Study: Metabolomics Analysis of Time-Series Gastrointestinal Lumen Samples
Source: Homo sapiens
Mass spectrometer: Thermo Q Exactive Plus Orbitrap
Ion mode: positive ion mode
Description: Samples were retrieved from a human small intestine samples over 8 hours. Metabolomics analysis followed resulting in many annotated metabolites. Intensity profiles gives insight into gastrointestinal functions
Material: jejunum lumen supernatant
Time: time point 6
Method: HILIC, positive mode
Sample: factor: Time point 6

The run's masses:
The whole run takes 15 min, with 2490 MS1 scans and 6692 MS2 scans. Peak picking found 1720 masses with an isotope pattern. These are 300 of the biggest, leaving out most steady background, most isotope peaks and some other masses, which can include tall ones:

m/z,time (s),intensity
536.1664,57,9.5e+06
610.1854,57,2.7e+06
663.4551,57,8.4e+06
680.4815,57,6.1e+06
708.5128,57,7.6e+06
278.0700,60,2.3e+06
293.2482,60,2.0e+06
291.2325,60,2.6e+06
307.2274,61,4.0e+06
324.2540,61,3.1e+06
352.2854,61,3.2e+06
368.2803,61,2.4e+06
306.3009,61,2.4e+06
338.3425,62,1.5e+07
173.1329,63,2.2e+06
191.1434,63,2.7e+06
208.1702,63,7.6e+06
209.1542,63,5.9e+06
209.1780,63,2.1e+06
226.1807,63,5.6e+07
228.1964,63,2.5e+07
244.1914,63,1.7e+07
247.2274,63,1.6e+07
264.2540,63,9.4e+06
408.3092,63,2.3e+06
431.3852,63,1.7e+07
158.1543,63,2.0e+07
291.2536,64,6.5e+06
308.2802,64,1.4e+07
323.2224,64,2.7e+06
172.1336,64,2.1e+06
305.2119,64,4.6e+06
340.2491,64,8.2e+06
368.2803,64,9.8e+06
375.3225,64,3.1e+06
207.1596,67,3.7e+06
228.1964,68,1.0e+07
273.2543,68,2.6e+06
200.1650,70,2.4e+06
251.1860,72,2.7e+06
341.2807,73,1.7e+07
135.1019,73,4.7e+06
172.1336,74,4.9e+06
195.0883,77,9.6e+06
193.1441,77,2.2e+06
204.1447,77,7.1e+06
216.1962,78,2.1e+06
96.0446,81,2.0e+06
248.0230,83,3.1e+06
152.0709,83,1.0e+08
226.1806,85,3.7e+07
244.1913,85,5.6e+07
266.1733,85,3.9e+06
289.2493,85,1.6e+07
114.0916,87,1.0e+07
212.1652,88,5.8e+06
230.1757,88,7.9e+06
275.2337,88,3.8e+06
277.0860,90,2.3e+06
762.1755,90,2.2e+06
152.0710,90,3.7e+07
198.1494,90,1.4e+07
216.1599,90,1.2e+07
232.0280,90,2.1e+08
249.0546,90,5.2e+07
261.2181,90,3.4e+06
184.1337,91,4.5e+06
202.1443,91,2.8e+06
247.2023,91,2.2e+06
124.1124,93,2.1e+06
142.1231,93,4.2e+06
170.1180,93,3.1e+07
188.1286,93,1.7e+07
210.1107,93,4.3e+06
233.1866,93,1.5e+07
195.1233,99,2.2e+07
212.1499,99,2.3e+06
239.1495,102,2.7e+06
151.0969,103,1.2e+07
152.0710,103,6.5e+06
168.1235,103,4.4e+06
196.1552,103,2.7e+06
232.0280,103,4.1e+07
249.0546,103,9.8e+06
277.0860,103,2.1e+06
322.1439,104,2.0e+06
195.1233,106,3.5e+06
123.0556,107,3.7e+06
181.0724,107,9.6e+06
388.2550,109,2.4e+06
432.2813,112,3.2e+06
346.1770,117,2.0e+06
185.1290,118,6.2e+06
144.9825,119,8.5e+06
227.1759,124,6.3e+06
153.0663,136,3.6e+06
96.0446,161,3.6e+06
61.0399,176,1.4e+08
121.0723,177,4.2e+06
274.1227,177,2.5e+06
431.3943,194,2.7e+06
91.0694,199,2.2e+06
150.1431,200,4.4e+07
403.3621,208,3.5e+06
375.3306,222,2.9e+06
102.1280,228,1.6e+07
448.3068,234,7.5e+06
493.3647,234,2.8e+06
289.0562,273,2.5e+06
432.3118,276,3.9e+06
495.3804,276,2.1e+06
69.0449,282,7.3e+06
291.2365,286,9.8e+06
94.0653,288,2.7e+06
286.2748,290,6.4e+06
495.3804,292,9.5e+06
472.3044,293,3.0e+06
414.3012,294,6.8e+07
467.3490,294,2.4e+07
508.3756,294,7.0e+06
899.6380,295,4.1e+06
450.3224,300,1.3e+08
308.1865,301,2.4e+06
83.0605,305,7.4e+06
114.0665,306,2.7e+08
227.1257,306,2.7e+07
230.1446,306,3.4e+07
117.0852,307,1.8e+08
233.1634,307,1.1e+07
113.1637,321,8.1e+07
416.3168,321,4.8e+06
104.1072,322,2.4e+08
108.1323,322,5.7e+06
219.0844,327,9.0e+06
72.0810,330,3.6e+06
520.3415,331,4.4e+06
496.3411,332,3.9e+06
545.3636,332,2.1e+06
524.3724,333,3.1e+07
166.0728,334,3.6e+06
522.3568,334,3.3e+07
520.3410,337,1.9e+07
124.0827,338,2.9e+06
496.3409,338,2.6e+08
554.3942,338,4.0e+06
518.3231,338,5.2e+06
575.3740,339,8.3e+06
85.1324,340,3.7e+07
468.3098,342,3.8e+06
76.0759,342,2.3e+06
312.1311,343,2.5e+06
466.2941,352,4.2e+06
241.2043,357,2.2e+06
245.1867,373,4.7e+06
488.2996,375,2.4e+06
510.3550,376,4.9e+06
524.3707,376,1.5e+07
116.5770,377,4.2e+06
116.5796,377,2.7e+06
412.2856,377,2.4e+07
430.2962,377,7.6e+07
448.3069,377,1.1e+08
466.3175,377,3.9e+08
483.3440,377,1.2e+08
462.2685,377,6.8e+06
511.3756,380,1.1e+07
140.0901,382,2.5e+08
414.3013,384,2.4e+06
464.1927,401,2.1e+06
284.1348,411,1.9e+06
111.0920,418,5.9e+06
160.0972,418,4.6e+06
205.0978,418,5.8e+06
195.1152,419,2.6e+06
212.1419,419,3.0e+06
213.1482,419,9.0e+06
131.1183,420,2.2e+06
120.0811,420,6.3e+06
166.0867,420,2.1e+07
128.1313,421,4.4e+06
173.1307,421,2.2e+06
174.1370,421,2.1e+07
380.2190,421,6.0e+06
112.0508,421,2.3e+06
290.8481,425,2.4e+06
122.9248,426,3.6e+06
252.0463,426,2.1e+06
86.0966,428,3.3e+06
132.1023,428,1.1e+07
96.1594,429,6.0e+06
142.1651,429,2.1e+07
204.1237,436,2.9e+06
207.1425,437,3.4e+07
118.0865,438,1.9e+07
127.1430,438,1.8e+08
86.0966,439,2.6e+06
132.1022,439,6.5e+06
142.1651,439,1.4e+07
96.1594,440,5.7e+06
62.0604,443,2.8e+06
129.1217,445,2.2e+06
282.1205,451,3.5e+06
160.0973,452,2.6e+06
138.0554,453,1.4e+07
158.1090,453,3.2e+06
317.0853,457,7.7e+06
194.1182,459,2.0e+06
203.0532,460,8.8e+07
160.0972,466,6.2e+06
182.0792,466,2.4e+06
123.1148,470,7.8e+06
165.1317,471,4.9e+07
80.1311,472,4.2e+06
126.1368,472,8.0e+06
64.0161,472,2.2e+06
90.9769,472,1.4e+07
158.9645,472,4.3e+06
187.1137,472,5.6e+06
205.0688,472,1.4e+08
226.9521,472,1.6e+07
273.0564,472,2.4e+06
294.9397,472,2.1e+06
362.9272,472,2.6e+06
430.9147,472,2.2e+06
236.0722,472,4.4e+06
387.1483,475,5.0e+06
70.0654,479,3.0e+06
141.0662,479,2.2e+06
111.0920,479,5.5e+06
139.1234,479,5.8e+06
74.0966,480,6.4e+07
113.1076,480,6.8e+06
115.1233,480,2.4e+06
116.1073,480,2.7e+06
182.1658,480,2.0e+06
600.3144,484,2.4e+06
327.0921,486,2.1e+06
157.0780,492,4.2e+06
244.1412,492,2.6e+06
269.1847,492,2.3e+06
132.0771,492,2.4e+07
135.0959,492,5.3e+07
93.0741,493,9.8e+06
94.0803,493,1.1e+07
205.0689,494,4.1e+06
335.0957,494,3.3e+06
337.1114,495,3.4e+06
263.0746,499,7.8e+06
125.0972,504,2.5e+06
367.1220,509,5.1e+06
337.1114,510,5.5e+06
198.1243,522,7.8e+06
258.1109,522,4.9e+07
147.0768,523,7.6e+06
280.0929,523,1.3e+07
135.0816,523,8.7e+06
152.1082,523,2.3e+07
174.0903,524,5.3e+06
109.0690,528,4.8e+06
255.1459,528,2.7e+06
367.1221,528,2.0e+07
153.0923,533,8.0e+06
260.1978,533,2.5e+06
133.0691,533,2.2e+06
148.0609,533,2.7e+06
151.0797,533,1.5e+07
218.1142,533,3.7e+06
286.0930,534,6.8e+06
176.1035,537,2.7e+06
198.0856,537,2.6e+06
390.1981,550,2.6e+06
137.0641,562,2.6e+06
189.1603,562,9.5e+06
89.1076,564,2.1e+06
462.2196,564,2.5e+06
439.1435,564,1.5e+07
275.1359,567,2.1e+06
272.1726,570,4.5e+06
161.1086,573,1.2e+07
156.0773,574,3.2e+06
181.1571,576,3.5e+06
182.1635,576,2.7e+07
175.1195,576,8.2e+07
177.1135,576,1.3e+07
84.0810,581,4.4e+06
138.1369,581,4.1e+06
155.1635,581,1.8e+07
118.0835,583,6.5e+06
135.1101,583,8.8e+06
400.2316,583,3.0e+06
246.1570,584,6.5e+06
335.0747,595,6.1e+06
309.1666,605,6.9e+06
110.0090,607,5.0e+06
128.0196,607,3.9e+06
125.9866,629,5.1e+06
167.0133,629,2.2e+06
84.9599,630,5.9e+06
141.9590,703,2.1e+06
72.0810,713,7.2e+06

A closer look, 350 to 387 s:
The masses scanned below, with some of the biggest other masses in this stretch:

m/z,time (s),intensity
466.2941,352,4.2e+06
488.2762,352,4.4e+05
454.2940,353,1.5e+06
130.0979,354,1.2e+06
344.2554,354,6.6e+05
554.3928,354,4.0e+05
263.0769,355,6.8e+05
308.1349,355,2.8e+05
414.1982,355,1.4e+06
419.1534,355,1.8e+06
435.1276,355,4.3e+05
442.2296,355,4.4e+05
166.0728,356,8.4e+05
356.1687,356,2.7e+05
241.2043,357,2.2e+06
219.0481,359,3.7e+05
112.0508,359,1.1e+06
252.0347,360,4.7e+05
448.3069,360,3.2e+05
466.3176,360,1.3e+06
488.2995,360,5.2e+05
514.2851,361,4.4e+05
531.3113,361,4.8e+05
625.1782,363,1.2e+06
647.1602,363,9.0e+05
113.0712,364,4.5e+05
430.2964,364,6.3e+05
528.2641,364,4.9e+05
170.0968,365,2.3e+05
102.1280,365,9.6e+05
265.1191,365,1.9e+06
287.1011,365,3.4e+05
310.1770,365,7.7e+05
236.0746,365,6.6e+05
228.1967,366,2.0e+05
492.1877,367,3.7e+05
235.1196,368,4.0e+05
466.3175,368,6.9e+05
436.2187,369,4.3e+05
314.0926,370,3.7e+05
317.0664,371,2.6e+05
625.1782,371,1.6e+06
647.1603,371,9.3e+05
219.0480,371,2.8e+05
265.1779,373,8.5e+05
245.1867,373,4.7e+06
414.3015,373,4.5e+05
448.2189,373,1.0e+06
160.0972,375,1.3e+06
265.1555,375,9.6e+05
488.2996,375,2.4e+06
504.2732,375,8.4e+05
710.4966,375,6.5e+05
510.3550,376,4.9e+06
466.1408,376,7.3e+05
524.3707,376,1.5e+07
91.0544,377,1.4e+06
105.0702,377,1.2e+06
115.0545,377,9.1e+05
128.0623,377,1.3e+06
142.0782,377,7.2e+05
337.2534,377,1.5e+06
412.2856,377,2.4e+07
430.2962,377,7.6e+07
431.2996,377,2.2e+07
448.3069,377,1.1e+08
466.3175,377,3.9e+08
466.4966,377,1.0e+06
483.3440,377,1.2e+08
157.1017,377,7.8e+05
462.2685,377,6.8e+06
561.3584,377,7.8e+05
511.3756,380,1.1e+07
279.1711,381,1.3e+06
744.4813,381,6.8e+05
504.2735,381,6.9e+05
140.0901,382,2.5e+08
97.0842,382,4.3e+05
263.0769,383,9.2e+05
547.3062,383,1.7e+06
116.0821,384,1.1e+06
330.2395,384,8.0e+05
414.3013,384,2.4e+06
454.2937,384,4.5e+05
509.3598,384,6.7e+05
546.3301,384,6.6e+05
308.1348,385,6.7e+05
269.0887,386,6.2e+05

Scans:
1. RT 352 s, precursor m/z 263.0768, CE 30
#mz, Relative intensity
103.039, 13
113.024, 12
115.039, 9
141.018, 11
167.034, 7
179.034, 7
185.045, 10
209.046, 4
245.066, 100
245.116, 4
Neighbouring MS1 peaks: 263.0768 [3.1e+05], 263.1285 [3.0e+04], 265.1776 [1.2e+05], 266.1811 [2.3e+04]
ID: The ion is C10H15O8+. Confidence 0.94.

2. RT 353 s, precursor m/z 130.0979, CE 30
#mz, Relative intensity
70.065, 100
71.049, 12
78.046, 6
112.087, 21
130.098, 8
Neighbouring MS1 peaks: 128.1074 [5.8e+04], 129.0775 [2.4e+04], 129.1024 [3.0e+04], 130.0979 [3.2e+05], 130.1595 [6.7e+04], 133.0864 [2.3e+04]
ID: Losses from the precursor: H2O to 112.087. Ion C5H12N3O+, likely [M+H]+ of C5H11N3O; structure open. Confidence 0.88.
Structure candidates for C5H11N3O [M+H]+, most likely first:
  4-guanidinobutanal, N=C(N)NCCCC=O: 0.24
  2-hydroxypyrrolidine-1-carboximidamide, N=C(N)N1CCCC1O: 0.15
  other: 0.61

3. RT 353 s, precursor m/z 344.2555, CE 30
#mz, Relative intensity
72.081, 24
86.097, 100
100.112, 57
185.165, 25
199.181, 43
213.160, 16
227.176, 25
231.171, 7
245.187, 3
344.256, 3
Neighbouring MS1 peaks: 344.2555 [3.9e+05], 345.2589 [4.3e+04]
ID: Assigned product ions: 199.181 C11H23N2O+, 100.112 C6H14N+, 86.097 C5H12N+. [M+H]+ of C17H33N3O4; a weak lead is Val-Leu-Ile, CCC(C)C(NC(=O)C(CC(C)C)NC(=O)C(N)C(C)C)C(=O)O or something close to it. Confidence 0.50. Likely class: Polypeptides.

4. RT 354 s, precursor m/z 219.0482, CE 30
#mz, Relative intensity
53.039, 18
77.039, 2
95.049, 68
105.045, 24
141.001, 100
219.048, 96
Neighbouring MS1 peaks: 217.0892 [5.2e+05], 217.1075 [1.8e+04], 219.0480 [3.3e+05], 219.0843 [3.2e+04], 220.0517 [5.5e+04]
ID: Ion C12H11O2S+, likely [M+H]+ of C12H10O2S; structure open. Confidence 1.00. Likely class: Benzene and substituted derivatives.
Structure candidates for C12H10O2S [M+H]+, most likely first:
  Diphenylsulfone, O=S(=O)(c1ccccc1)c1ccccc1: 0.45
  other: 0.55

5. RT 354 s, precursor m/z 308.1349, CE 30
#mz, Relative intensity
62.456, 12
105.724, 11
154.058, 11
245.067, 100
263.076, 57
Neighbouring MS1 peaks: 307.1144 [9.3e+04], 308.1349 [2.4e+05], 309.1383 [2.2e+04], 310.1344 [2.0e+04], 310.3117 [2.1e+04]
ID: Losses from the precursor: C2H7N to 263.076. Tentative composition C12H22NO8+. Confidence 0.88.

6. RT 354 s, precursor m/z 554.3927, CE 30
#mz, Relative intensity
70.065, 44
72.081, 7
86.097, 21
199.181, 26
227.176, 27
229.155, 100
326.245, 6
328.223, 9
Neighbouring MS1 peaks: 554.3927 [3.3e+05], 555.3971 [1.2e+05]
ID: Assigned product ions: 328.223 C16H30N3O4+, 229.155 C11H21N2O3+, 227.176 C12H23N2O2+, 199.181 C11H23N2O+, 86.097 C5H12N+, 70.065 C4H8N+. Ion C28H52N5O6+, likely [M+H]+ of C28H51N5O6; structure open. Confidence 0.96. Likely class: Polypeptides.

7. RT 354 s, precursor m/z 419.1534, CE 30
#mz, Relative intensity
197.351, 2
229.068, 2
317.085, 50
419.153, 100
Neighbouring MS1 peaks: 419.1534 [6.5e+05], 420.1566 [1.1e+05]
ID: Ion C16H28NaO11+, likely [M+Na]+ of C16H28O11; structure open. Confidence 0.99. Likely class: Fatty Acyls.
Structure candidates for C16H28O11 [M+Na]+, most likely first:
  CCC(C)C(=O)OC1OC(COC2OCC(O)C(O)C2O)C(O)C(O)C1O: 0.14
  1-(3-Methylbutanoyl)-6-apiosylglucose, CC(C)CC(=O)OC1OC(COC2OCC(O)(CO)C2O)C(O)C(O)C1O: 0.06
  other: 0.80

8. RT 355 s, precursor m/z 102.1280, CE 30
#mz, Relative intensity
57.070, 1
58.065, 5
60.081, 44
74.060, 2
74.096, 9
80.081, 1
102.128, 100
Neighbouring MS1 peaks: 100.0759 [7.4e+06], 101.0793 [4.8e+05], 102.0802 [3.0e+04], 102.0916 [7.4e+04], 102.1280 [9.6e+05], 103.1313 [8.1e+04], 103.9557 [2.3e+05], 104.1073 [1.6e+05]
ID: Assigned ions: 74.096 C4H12N+, 60.081 C3H10N+. The ion is C6H16N+. Confidence 1.00.

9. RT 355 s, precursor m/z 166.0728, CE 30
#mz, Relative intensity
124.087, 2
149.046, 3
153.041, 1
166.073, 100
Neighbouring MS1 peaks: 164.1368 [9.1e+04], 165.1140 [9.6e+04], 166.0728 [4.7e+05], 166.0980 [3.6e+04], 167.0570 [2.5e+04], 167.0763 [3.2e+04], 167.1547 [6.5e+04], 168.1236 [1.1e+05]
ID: Reads as siloxane background ion. Confidence 0.95.

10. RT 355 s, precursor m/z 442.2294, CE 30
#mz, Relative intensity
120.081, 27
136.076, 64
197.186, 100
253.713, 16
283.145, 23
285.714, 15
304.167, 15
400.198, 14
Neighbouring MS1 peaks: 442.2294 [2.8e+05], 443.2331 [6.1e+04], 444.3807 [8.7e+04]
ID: Tentative composition C19H38NO8S+. The selected precursor is its M+2 isotope peak.

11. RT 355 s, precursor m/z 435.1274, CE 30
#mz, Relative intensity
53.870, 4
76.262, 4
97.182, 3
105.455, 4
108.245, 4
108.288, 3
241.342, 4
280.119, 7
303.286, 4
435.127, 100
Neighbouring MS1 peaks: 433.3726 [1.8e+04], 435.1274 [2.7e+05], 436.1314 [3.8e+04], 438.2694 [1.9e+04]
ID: Appears at about the same time as scan 7, and together they fit one molecule, C16H28O11, as [M+Na]+ there and [M+K]+ here. That would make the ion C16H28KO11+.

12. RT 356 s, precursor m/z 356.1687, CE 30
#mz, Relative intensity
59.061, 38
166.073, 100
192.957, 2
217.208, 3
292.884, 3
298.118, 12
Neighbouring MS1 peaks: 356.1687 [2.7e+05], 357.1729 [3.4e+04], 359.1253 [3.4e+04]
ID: Fragments with one fitting formula: 166.073 C6H8N5O+, 59.061 C2H7N2+. Candidate ion formulas, none certain: C13H22N7O5+, score 0.30. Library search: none.

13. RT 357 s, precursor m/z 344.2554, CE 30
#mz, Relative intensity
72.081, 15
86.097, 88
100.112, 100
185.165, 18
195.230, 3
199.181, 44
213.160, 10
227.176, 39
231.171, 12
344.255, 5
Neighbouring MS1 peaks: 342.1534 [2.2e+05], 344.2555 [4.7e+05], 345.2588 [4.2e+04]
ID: Assigned product ions: 227.176 C12H23N2O2+, 199.181 C11H23N2O+, 185.165 C10H21N2O+, 100.112 C6H14N+, 86.097 C5H12N+, 72.081 C4H10N+. Ion C17H34N3O4+, likely [M+H]+ of C17H33N3O4; structure open. Confidence 0.98.

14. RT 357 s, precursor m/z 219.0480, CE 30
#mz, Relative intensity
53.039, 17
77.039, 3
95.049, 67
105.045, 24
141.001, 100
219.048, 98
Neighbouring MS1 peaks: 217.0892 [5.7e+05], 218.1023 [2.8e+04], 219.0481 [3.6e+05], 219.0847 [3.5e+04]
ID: Fragments: 141.001 C6H5O2S+, 95.049 C6H7O+, 53.039 C4H5+. Ion C12H11O2S+, likely [M+H]+ of C12H10O2S; structure open. Confidence 1.00. Likely class: Benzene and substituted derivatives.
Structure candidates for C12H10O2S [M+H]+, most likely first:
  Diphenylsulfone, O=S(=O)(c1ccccc1)c1ccccc1: 0.45
  other: 0.55

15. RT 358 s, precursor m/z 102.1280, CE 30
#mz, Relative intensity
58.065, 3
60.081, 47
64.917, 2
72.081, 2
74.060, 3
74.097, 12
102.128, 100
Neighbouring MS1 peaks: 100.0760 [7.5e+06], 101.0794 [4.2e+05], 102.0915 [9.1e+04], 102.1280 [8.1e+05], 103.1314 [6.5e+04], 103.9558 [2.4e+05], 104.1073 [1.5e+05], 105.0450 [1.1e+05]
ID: Peaks explained: 74.097 C4H12N+, 60.081 C3H10N+, 58.065 C3H8N+. The ion is C6H16N+. Confidence 1.00. Likely class: Organonitrogen compounds.

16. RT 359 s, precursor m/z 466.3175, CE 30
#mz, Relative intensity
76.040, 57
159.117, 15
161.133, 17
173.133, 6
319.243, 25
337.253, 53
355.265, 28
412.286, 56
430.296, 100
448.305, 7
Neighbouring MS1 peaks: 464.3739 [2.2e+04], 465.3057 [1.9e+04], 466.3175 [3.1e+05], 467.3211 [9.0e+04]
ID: Losses from the precursor: 2 H2O to 430.296, 3 H2O to 412.286. Assigned ions: 430.296 C26H40NO4+, 412.286 C26H38NO3+, 355.265 C24H35O2+, 337.253 C24H33O+, 319.243 C24H31+, 76.040 C2H6NO2+. Tentatively glycohyocholic acid, CC(CCC(=O)NCC(=O)O)C1CCC2C3C(O)C(O)C4CC(O)CCC4(C)C3CCC12C (C26H43NO6, [M+H]+). Confidence 0.68.
Structure candidates for C26H43NO6 [M+H]+, most likely first:
  glycohyocholic acid, CC(CCC(=O)NCC(=O)O)C1CCC2C3C(O)C(O)C4CC(O)CCC4(C)C3CCC12C: 0.68
  other: 0.32

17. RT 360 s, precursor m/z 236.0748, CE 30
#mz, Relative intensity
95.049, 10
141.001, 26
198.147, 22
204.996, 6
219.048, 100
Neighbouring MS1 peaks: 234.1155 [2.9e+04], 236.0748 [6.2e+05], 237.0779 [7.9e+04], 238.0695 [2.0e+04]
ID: Diphenylsulfone, O=S(=O)(c1ccccc1)c1ccccc1; C12H10O2S, [M+NH4]+. No standard was run. Confidence 0.94. Likely class: Benzene and substituted derivatives.
Structure candidates for C12H10O2S [M+NH4]+, most likely first:
  Diphenylsulfone, O=S(=O)(c1ccccc1)c1ccccc1: 0.94
  other: 0.06

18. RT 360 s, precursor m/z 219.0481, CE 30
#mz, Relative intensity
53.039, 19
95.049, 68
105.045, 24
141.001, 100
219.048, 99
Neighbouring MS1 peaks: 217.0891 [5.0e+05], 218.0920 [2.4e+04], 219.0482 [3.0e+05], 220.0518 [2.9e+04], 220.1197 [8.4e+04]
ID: Assigned product ions: 141.001 C6H5O2S+, 95.049 C6H7O+, 53.039 C4H5+. The ion is C12H11O2S+. Confidence 1.00. Likely class: Benzene and substituted derivatives.

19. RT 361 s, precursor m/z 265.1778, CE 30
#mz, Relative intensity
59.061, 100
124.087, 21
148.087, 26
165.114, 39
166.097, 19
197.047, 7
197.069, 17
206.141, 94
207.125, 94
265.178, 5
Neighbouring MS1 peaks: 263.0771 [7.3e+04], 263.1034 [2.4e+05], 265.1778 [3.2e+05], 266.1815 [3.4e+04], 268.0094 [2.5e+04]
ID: The ion is C12H21N6O+. This ion alone may not settle the call. Confidence 0.95.

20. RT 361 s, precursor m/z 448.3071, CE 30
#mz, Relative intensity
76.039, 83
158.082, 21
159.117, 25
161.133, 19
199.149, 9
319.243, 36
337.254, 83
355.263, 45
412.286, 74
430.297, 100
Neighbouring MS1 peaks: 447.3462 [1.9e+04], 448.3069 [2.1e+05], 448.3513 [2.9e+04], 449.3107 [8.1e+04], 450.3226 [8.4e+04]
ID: Elutes with scan 16, and together they fit one molecule, C26H43NO6, as [M+H]+ there and [M+H-H2O]+ here. So this ion is probably C26H42NO5+.

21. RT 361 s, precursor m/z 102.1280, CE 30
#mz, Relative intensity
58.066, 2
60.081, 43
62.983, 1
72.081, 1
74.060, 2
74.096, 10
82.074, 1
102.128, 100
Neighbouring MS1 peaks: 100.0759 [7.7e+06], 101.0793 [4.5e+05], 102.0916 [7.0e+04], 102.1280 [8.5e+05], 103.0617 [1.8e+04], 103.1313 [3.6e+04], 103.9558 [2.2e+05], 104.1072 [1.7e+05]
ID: The ion is C6H16N+. Confidence 1.00. Likely class: Organonitrogen compounds.

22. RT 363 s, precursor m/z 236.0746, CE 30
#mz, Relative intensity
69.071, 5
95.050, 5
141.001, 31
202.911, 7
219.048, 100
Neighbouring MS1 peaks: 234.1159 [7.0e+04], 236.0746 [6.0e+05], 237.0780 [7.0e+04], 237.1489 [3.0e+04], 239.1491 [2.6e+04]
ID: Diphenylsulfone, O=S(=O)(c1ccccc1)c1ccccc1; C12H10O2S, [M+NH4]+. No standard was run. Confidence 0.95. Likely class: Benzene and substituted derivatives.
Structure candidates for C12H10O2S [M+NH4]+, most likely first:
  Diphenylsulfone, O=S(=O)(c1ccccc1)c1ccccc1: 0.95
  other: 0.05

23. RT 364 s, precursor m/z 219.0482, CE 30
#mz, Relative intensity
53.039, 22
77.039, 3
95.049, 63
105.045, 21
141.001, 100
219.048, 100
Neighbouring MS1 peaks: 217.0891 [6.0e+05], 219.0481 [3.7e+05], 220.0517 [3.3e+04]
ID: Assigned ions: 141.001 C6H5O2S+, 95.049 C6H7O+, 53.039 C4H5+. The ion is C12H11O2S+. Confidence 1.00.

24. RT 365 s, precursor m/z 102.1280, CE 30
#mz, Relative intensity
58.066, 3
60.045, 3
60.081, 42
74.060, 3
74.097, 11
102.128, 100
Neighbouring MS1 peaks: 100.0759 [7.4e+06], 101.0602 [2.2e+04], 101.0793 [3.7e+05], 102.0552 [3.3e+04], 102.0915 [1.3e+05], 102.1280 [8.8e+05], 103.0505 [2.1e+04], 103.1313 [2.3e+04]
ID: The ion is C6H16N+. Confidence 1.00. Likely class: Organonitrogen compounds.

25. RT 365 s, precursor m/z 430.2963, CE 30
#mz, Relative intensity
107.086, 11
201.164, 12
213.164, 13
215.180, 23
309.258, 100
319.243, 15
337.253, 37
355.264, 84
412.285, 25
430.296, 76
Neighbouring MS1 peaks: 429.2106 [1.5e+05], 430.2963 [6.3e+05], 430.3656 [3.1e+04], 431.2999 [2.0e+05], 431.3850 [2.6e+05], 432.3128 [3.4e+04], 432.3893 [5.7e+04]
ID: Assigned product ions: 355.264 C24H35O2+, 337.253 C24H33O+, 309.258 C23H33+. The ion is C26H40NO4+. Confidence 0.99.

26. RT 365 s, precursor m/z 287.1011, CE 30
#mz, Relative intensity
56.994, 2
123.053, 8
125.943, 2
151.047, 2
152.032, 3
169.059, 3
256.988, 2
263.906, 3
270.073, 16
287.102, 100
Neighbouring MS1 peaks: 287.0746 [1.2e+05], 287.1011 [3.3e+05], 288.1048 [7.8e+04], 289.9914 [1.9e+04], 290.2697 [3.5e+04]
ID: Fragment formulas: 152.032 C5H7NNaO3+, 123.053 C4H8N2NaO+. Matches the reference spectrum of Phenylacetylglutamine. Formula C13H16N2O4, ion [M+Na]+, structure N(C(=O)Cc1ccccc1)C(CCC(N)=O)C(=O)O.

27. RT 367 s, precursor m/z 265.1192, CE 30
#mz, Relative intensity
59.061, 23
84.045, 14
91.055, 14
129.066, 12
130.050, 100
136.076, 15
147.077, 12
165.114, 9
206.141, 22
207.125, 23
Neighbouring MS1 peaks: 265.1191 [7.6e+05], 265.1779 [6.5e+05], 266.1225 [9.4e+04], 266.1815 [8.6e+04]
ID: Comes out with scan 26, and together they fit one molecule, C13H16N2O4, as [M+Na]+ there and [M+H]+ here. The precursor loses C5H7NO3 (pyroglutamic acid) to 136.076. Diagnostic: 91.055 benzyl/tropylium. [M+H]+ of C13H16N2O4. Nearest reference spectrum Phenylacetylglutamine, NC(=O)CCC(NC(=O)Cc1ccccc1)C(=O)O; the fit is partial, so an isomer is as likely.

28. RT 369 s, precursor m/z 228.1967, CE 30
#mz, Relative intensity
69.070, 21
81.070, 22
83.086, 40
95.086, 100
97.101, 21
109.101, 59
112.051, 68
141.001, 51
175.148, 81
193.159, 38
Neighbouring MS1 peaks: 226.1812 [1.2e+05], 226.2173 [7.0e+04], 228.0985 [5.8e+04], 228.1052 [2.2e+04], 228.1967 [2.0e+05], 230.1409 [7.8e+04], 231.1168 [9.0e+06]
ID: Assigned product ions: 175.148 C13H19+, 95.086 C7H11+. The ion is C13H26NO2+. Confidence 1.00.

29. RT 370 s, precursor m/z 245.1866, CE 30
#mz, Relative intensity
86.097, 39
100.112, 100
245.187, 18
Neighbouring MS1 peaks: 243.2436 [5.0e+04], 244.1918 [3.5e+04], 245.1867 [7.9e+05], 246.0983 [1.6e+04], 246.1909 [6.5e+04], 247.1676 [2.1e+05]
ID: Ion C12H25N2O3+, likely [M+H]+ of C12H24N2O3; structure open. Confidence 0.99. Likely class: Carboxylic acids and derivatives.

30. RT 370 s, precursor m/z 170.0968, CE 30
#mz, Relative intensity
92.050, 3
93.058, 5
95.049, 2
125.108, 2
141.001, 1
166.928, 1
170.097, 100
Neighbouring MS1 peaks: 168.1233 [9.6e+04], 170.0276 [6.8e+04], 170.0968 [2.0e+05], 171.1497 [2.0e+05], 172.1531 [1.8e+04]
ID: The ion is C12H12N+. Confidence 1.00.

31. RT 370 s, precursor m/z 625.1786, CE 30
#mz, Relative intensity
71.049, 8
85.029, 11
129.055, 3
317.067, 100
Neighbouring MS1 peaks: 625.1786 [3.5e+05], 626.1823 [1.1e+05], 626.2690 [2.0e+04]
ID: Assigned product ions: 317.067 C16H13O7+, 85.029 C4H5O2+, 71.049 C4H7O+. The ion is C28H33O16+. Confidence 1.00. Likely class: Flavonoids.

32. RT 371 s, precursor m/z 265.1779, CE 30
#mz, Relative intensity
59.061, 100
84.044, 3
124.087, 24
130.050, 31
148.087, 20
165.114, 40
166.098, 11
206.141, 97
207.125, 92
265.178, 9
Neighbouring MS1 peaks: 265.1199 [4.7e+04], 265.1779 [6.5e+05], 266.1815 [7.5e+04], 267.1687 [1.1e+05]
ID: The ion is C12H21N6O+. This ion alone may not settle the call. Confidence 0.94.

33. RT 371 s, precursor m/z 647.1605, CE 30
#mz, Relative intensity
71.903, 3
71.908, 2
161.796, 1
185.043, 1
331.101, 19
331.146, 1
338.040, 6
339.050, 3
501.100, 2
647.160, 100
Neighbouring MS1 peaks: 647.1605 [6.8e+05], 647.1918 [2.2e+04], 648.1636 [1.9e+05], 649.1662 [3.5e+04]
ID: [M+Na]+ of C28H32O16; probably isorhamnetin-3-O-rutinoside, COc1cc(-c2oc3cc(O)cc(O)c3c(=O)c2OC2OC(COC3OC(C)C(O)C(O)C3O)C(O)C(O)C2O)ccc1O or a near isomer. Confidence 0.87. Likely class: Flavonoids.

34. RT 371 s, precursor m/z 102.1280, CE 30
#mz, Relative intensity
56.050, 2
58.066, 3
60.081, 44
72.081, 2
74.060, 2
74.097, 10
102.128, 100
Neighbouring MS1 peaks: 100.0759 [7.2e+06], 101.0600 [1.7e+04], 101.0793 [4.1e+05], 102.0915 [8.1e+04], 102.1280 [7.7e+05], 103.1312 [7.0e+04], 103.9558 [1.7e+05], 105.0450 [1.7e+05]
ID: The ion is C6H16N+. Confidence 1.00. Likely class: Organonitrogen compounds.

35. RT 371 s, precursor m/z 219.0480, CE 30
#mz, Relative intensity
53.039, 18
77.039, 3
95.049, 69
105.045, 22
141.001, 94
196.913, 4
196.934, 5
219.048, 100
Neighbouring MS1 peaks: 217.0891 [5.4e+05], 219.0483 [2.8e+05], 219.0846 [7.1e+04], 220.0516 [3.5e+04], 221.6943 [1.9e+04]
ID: Peaks explained: 141.001 C6H5O2S+, 95.049 C6H7O+, 53.039 C4H5+. Ion C12H11O2S+, likely [M+H]+ of C12H10O2S; structure open. Confidence 1.00. Likely class: Benzene and substituted derivatives.
Structure candidates for C12H10O2S [M+H]+, most likely first:
  Diphenylsulfone, O=S(=O)(c1ccccc1)c1ccccc1: 0.45
  other: 0.55

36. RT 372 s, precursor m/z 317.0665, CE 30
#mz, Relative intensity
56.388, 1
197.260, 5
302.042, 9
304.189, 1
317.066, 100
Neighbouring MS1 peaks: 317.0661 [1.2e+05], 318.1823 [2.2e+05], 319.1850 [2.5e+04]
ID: Elutes with scan 31, which has this ion among its fragments, so it may be a piece broken off in the ion source. Going by this scan only: The ion is C16H13O7+. This scan alone may not settle the call. Confidence 0.98.

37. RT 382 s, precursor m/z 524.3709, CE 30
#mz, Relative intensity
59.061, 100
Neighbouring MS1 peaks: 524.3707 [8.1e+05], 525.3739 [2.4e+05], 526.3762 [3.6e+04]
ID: Tentative composition C28H50N3O6+. This ion alone may not settle the call. Confidence 0.85.

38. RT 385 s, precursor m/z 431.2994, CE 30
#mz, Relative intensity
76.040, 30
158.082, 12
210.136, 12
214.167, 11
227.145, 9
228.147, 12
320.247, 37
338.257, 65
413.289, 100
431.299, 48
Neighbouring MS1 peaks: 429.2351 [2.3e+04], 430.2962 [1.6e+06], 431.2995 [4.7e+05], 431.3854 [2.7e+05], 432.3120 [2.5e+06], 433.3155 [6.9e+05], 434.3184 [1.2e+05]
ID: Losses from the precursor: H2O to 413.289. The ion is C26H40NO4+. The selected precursor is its M+1 isotope peak.

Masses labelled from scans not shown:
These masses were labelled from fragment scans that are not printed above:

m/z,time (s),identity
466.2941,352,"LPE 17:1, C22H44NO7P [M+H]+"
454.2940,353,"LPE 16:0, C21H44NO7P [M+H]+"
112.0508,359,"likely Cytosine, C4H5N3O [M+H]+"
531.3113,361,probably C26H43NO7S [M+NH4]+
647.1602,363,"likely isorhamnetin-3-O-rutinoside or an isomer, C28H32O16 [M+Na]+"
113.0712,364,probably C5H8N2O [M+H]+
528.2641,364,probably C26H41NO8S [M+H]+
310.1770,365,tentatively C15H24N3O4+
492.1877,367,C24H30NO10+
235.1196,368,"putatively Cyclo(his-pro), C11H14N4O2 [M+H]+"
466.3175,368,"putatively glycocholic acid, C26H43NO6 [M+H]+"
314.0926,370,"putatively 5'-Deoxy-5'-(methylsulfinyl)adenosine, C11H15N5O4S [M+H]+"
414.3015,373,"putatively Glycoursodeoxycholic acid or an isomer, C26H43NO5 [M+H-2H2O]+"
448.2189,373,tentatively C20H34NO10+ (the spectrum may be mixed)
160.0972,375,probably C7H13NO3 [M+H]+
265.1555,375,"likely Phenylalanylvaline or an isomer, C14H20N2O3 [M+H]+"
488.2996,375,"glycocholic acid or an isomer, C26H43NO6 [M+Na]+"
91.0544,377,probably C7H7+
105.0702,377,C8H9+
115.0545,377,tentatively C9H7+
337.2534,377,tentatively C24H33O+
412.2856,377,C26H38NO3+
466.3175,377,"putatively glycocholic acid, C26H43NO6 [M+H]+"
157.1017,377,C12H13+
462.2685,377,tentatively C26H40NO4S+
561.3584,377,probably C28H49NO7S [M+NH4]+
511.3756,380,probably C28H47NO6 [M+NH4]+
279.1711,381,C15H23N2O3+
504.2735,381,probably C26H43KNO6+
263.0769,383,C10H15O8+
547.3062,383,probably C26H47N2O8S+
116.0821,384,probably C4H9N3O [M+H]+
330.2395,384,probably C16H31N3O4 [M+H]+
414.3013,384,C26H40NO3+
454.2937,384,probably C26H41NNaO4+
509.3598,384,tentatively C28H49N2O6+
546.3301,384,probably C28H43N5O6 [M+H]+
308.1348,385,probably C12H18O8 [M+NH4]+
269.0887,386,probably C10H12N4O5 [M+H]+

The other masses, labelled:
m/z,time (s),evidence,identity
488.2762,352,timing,probably [M+Na]+ of the molecule that gives 466.2941 (LPE 17:1)
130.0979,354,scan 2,probably C5H11N3O [M+H]+
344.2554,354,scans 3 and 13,"tentatively Val-Leu-Ile or an isomer, C17H33N3O4 [M+H]+"
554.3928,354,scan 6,probably C28H51N5O6 [M+H]+
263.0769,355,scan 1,C10H15O8+
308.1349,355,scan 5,tentatively C12H22NO8+
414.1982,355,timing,probably [M+NH4]+ of the molecule that gives 419.1534 (C16H28O11)
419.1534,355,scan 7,probably C16H28O11 [M+Na]+
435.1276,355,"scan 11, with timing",probably [M+K]+ of the molecule that gives 419.1534 (C16H28O11)
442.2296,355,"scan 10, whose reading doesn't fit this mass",unassigned
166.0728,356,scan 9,probably a siloxane background ion
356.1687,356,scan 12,unassigned
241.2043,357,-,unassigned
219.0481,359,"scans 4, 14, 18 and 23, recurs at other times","probably C12H10O2S [M+H]+ (perhaps background, or a peak's tail)"
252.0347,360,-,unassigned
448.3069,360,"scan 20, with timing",probably [M+H-H2O]+ of the molecule that gives 466.3176 (tentatively glycohyocholic acid)
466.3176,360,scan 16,"tentatively glycohyocholic acid, C26H43NO6 [M+H]+"
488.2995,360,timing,probably [M+Na]+ of the molecule that gives 466.3176 (tentatively glycohyocholic acid)
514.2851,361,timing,probably [M+H]+ of the molecule that gives 531.3113 (C26H43NO7S)
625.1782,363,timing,probably [M+H]+ of the molecule that gives 647.1602 (likely isorhamnetin-3-O-rutinoside or an isomer)
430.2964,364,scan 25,C26H40NO4+
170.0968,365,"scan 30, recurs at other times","C12H12N+ (perhaps background, or a peak's tail)"
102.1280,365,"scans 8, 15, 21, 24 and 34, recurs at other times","C6H16N+ (perhaps background, or a peak's tail)"
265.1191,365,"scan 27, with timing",probably [M+H]+ of the molecule that gives 287.1011 (putatively Phenylacetylglutamine)
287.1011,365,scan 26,"putatively Phenylacetylglutamine, C13H16N2O4 [M+Na]+"
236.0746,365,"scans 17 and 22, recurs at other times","Diphenylsulfone, C12H10O2S [M+NH4]+, usually a lab contaminant (perhaps background, or a peak's tail)"
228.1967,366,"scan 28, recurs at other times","C13H26NO2+ (perhaps background, or a peak's tail)"
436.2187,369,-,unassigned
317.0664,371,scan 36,probably C16H13O7+
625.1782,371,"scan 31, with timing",probably [M+H]+ of the molecule that gives 647.1603 (likely isorhamnetin-3-O-rutinoside or an isomer)
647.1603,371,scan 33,"likely isorhamnetin-3-O-rutinoside or an isomer, C28H32O16 [M+Na]+"
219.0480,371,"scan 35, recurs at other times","probably C12H10O2S [M+H]+ (perhaps background, or a peak's tail)"
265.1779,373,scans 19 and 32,probably C12H21N6O+
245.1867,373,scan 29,probably C12H24N2O3 [M+H]+
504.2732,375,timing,probably [M+K]+ of the molecule that gives 488.2996 (glycocholic acid or an isomer)
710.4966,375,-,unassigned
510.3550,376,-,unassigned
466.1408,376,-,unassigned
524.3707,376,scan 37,tentatively C28H50N3O6+
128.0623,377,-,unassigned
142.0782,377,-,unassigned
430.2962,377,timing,probably [M+H-2H2O]+ of the molecule that gives 466.3175 (putatively glycocholic acid)
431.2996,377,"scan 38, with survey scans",probably an isotope peak of 430.2962
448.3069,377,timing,probably [M+H-H2O]+ of the molecule that gives 466.3175 (putatively glycocholic acid)
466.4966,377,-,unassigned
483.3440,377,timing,probably [M+NH4]+ of the molecule that gives 466.3175 (putatively glycocholic acid)
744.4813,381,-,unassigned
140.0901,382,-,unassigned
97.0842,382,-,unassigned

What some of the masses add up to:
- At 352 s, 2 masses probably come from one molecule, LPE 17:1 (C22H44NO7P): 466.2941 [M+H]+ and 488.2762 [M+Na]+.
- At 355 s, 3 masses probably come from one molecule, C16H28O11: 419.1534 [M+Na]+, 414.1982 [M+NH4]+ and 435.1276 [M+K]+.
- At 360 s, 3 masses probably come from one molecule, tentatively glycohyocholic acid (C26H43NO6): 466.3176 [M+H]+, 488.2995 [M+Na]+ and 448.3069 [M+H-H2O]+.
- At 361 s, 2 masses probably come from one molecule, C26H43NO7S: 531.3113 [M+NH4]+ and 514.2851 [M+H]+.
- At 363 s, 2 masses probably come from one molecule, likely isorhamnetin-3-O-rutinoside or an isomer (C28H32O16): 647.1602 [M+Na]+ and 625.1782 [M+H]+.
- At 365 s, 2 masses probably come from one molecule, putatively Phenylacetylglutamine (C13H16N2O4): 287.1011 [M+Na]+ and 265.1191 [M+H]+.
- At 371 s, 2 masses probably come from one molecule, likely isorhamnetin-3-O-rutinoside or an isomer (C28H32O16): 647.1603 [M+Na]+ and 625.1782 [M+H]+.
- At 375 s, 2 masses probably come from one molecule, glycocholic acid or an isomer (C26H43NO6): 488.2996 [M+Na]+ and 504.2732 [M+K]+.
- At 377 s, 4 masses probably come from one molecule, putatively glycocholic acid (C26H43NO6): 466.3175 [M+H]+, 483.3440 [M+NH4]+, 448.3069 [M+H-H2O]+ and 430.2962 [M+H-2H2O]+.